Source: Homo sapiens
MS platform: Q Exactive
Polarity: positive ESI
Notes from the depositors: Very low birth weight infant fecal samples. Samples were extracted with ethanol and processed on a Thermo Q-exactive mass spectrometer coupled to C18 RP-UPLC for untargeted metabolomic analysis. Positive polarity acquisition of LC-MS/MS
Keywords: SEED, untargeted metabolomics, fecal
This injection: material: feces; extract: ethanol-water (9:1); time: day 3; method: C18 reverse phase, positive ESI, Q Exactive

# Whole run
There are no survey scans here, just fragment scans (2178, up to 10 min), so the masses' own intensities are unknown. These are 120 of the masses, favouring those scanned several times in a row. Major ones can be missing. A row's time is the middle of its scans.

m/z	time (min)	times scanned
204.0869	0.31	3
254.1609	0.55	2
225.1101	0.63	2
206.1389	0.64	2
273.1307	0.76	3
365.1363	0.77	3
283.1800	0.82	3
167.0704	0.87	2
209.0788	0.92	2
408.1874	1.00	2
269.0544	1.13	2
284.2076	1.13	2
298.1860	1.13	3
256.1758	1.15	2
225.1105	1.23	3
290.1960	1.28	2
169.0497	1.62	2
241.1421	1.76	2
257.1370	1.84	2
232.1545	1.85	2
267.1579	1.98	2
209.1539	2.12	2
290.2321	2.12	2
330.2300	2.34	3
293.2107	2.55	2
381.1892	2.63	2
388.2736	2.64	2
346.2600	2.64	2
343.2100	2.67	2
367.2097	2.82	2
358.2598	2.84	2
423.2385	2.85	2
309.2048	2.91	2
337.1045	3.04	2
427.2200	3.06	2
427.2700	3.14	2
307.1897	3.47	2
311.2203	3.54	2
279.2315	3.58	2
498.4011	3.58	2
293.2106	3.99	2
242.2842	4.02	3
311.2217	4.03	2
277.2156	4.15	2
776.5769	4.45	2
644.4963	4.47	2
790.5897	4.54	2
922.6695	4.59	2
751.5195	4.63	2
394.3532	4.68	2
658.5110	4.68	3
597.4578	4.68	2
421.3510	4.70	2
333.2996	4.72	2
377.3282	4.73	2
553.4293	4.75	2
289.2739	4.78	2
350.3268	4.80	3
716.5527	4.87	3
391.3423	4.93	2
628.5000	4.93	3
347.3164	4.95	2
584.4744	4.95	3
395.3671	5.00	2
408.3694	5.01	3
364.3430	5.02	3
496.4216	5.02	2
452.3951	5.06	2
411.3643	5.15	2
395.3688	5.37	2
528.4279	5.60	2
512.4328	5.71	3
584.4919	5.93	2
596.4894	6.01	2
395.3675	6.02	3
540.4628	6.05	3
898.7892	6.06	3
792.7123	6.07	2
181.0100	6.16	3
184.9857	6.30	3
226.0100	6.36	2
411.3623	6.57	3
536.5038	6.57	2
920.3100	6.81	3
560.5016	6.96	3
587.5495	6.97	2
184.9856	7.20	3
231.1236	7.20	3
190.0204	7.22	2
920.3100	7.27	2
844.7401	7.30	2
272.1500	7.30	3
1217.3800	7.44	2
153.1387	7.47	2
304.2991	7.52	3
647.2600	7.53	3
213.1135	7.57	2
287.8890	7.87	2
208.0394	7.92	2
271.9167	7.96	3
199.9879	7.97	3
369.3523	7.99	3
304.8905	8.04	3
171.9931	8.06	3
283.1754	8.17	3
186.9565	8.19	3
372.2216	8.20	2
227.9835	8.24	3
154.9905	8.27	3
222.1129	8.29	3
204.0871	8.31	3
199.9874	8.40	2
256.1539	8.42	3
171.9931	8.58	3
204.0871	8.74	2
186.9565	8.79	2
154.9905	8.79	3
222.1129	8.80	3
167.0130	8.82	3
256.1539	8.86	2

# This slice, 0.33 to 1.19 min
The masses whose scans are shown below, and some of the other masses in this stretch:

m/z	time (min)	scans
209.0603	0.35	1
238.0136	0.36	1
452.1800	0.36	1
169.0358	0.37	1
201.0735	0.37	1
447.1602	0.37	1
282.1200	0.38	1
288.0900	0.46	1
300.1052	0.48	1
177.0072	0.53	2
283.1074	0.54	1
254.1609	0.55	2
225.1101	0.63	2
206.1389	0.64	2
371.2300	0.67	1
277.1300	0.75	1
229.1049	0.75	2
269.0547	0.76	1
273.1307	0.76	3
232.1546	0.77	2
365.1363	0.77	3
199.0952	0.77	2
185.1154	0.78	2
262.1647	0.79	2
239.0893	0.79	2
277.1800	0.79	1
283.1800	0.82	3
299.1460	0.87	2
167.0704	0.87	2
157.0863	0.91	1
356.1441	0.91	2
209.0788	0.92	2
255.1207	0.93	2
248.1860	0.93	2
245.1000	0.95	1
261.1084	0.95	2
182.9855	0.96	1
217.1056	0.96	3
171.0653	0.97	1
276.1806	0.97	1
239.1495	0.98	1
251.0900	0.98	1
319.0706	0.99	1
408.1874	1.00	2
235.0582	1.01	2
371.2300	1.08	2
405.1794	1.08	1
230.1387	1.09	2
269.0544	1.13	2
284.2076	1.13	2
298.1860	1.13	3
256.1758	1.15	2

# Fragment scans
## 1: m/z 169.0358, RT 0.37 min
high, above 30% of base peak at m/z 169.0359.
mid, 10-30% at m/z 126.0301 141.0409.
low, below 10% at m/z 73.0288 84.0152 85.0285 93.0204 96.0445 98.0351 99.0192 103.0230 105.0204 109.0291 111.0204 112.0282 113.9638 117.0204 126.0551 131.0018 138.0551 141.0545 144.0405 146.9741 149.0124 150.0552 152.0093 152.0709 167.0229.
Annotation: Neutral losses: NH3 to 152.0093, CO to 141.0409, HNCO to 126.0301, CH2O2 + H2O to 105.0204. [M+H]+ of C5H4N4O3; probably Uric acid, O=c1[nH]c(=O)c2[nH]c(O)nc2[nH]1 or a near isomer.

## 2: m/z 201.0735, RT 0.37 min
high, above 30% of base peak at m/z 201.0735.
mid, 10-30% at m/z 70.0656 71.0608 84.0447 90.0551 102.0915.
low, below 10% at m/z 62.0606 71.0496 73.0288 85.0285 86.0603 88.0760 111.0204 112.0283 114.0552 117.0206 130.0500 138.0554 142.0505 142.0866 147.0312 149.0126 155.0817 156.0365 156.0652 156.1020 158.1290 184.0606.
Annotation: Reads as inorganic or metal-containing ion. A better scan would help confirm this.

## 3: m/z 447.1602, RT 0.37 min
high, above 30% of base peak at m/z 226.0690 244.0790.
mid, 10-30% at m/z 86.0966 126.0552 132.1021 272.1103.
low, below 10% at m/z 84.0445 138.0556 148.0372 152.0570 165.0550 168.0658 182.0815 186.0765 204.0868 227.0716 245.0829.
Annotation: Fragments with one fitting formula: 86.0966 C5H12N+, 84.0445 C4H6NO+. Formula candidates: C18H27N2O11+ 0.22; C22H27N2O6S+ 0.09.

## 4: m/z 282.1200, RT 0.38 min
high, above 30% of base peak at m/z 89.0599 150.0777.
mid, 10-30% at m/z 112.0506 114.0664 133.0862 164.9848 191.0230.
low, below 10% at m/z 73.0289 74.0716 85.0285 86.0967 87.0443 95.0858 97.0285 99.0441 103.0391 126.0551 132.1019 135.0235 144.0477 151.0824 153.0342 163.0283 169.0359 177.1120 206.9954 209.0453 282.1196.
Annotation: The ion is C11H16N5O4+. Likely class: Purine nucleosides.

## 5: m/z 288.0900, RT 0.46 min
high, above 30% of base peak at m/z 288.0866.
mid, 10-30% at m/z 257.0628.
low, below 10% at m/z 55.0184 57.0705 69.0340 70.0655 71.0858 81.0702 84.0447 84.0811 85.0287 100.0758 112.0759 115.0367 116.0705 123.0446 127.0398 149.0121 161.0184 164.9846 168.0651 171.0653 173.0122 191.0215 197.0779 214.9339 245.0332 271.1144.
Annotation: Fragments with one fitting formula: 116.0705 C5H10NO2+, 84.0811 C5H10N+, 71.0858 C5H11+, 70.0655 C4H8N+, 57.0705 C4H9+.

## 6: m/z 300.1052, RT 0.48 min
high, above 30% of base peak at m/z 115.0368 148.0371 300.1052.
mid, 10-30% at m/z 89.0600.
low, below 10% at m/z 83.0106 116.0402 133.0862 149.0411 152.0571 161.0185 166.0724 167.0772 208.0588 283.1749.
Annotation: Ion C11H19NNaO7+, likely [M+Na]+ of C11H19NO7; structure open.

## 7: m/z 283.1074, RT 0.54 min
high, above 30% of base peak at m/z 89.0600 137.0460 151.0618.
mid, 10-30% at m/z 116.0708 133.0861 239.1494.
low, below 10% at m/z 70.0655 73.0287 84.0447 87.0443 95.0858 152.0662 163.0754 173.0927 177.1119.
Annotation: Ion formula probably C14H16N2NaO3+. This spectrum alone may not be enough to confirm it.

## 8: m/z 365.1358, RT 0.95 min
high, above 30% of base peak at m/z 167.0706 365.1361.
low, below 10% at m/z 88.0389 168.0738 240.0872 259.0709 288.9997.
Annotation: Ion formula probably C20H22NaO5+. A better scan would help confirm this.

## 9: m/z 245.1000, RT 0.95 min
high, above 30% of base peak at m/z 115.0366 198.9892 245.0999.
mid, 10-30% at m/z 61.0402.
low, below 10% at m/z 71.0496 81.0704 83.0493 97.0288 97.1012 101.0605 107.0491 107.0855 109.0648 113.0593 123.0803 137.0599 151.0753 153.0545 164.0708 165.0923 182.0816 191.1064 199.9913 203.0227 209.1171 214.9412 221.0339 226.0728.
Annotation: Ion formula probably C9H18NaO6+. A better scan would help confirm this.

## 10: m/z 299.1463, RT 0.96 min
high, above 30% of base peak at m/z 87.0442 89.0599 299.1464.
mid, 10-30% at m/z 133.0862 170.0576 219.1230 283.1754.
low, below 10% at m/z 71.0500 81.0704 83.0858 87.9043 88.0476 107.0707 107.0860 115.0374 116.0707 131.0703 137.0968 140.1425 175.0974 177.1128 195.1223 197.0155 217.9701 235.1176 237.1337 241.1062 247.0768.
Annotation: Fragments with one fitting formula: 116.0707 C5H10NO2+, 89.0599 C4H9O2+, 87.0442 C4H7O2+, 81.0704 C6H9+.

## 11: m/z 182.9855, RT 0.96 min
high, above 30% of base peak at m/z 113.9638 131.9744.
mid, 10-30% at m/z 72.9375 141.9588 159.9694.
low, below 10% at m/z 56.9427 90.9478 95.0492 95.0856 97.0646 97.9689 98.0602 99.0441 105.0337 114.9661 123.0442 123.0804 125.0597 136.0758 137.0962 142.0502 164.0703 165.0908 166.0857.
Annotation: Reads as inorganic or metal-containing ion.

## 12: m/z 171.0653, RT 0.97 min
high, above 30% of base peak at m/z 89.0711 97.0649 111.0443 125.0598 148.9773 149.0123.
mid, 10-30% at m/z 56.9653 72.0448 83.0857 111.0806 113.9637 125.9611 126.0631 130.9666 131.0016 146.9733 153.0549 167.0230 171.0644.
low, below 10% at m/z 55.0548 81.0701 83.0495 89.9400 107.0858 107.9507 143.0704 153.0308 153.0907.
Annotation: Neutral losses: H2O to 153.0549, CH2O2 to 125.0598, C2H4O2 to 111.0443, C2H2O3 to 97.0649. Ion C8H11O4+, likely [M+H]+ of C8H10O4; structure open.

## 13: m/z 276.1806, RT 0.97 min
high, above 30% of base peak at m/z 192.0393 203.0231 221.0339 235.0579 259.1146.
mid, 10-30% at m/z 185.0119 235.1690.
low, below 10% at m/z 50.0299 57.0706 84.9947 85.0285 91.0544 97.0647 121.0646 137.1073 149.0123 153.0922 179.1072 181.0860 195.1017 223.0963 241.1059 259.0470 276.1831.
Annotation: Ion formula probably C13H26NO5+. A better scan would help confirm this. Some main peaks are unassigned, so the spectrum may be mixed.

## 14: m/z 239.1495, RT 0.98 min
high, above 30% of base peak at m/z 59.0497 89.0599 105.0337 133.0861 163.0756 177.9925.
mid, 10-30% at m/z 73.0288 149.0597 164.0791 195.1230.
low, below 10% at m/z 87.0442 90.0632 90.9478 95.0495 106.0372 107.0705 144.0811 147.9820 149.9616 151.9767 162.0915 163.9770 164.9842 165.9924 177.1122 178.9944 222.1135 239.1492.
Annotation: Tentatively pentaethylene glycol, OCCOCCOCCOCCOCCO or a related isomer (C10H22O6, [M+H]+).
Ranked candidates for C10H22O6 [M+H]+:
pentaethylene glycol, OCCOCCOCCOCCOCCO: 0.26
other: 0.74

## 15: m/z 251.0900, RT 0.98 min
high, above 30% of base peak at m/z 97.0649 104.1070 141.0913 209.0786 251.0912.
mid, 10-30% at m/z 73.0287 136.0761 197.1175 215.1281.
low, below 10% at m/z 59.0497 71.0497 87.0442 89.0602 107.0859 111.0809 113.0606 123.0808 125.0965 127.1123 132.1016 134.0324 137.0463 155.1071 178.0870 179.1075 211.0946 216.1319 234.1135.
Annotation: Neutral losses: C2H2O to 209.0786. Fragments with one fitting formula: 104.1070 C5H14NO+, 89.0602 C4H9O2+, 87.0442 C4H7O2+, 73.0287 C3H5O2+, 71.0497 C4H7O+.

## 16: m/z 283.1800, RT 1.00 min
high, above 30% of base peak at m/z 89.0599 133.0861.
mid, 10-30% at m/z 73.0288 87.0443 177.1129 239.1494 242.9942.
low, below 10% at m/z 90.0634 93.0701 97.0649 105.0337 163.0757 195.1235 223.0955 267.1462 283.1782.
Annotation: Fragments with one fitting formula: 89.0599 C4H9O2+, 73.0288 C3H5O2+.

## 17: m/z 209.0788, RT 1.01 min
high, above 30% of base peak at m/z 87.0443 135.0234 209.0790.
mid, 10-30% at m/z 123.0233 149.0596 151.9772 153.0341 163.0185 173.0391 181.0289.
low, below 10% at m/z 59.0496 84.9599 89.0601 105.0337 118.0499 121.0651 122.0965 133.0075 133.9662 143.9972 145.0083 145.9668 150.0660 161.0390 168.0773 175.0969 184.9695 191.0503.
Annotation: Ion formula probably C9H14NaO4+. This ion alone may not settle the call.

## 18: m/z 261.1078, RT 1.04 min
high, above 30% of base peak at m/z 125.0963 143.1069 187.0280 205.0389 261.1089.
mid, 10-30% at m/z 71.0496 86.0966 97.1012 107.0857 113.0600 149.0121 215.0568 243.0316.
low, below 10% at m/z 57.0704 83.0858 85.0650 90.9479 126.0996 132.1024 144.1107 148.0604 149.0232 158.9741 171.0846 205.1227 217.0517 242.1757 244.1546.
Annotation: Fragments with one fitting formula: 107.0857 C8H11+, 97.1012 C7H13+, 86.0966 C5H12N+, 71.0496 C4H7O+, 57.0704 C4H9+.

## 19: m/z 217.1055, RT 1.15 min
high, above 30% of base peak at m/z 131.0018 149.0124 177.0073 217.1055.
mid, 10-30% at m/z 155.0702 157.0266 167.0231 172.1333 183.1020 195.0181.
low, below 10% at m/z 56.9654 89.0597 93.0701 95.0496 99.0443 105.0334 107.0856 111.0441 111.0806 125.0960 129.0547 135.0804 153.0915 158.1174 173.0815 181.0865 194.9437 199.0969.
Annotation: Ion formula probably C9H14N4NaO+. A better scan would help confirm this. Some main peaks are unassigned, so the spectrum may be mixed.

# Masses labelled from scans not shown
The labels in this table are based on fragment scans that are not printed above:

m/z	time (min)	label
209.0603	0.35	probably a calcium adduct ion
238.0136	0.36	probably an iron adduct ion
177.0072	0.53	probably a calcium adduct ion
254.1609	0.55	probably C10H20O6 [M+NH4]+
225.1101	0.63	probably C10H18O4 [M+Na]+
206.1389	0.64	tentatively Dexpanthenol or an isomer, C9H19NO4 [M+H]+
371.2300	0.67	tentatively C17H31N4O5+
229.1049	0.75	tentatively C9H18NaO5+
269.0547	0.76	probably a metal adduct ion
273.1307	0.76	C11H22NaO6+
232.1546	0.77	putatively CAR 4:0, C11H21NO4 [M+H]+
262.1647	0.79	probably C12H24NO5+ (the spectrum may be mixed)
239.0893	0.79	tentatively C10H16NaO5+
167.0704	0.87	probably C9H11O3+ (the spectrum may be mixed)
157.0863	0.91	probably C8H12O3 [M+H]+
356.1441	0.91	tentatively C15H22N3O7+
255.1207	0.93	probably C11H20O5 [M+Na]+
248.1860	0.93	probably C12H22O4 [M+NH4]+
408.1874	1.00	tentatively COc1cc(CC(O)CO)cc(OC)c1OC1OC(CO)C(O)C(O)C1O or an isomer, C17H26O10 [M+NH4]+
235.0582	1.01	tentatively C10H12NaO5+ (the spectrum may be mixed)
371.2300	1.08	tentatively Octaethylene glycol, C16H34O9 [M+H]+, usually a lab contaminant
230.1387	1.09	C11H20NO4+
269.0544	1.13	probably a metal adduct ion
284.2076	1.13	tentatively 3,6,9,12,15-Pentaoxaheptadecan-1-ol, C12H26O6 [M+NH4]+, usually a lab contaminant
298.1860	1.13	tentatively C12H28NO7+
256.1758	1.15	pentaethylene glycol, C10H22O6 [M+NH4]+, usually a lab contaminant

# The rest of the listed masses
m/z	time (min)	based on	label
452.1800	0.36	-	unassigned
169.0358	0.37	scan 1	likely Uric acid or an isomer, C5H4N4O3 [M+H]+
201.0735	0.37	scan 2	probably an inorganic or metal-containing ion
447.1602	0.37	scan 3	unassigned
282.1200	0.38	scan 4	C11H16N5O4+
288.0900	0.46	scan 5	unassigned
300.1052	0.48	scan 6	probably C11H19NO7 [M+Na]+
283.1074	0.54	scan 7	tentatively C14H16N2NaO3+
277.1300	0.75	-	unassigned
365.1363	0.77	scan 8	tentatively C20H22NaO5+
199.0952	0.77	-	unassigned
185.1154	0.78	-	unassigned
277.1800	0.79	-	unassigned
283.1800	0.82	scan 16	unassigned
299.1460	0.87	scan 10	unassigned
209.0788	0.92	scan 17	tentatively C9H14NaO4+
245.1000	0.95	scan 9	tentatively C9H18NaO6+
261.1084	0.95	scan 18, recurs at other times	unassigned (perhaps background, or a peak's tail)
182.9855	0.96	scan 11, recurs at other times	probably an inorganic or metal-containing ion (perhaps background, or a peak's tail)
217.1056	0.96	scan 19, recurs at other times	tentatively C9H14N4NaO+ (the spectrum may be mixed) (perhaps background, or a peak's tail)
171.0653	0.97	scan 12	probably C8H10O4 [M+H]+
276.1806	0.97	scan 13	tentatively C13H26NO5+ (the spectrum may be mixed)
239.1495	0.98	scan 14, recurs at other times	tentatively pentaethylene glycol or an isomer, C10H22O6 [M+H]+, usually a lab contaminant (perhaps background, or a peak's tail)
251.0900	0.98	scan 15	unassigned
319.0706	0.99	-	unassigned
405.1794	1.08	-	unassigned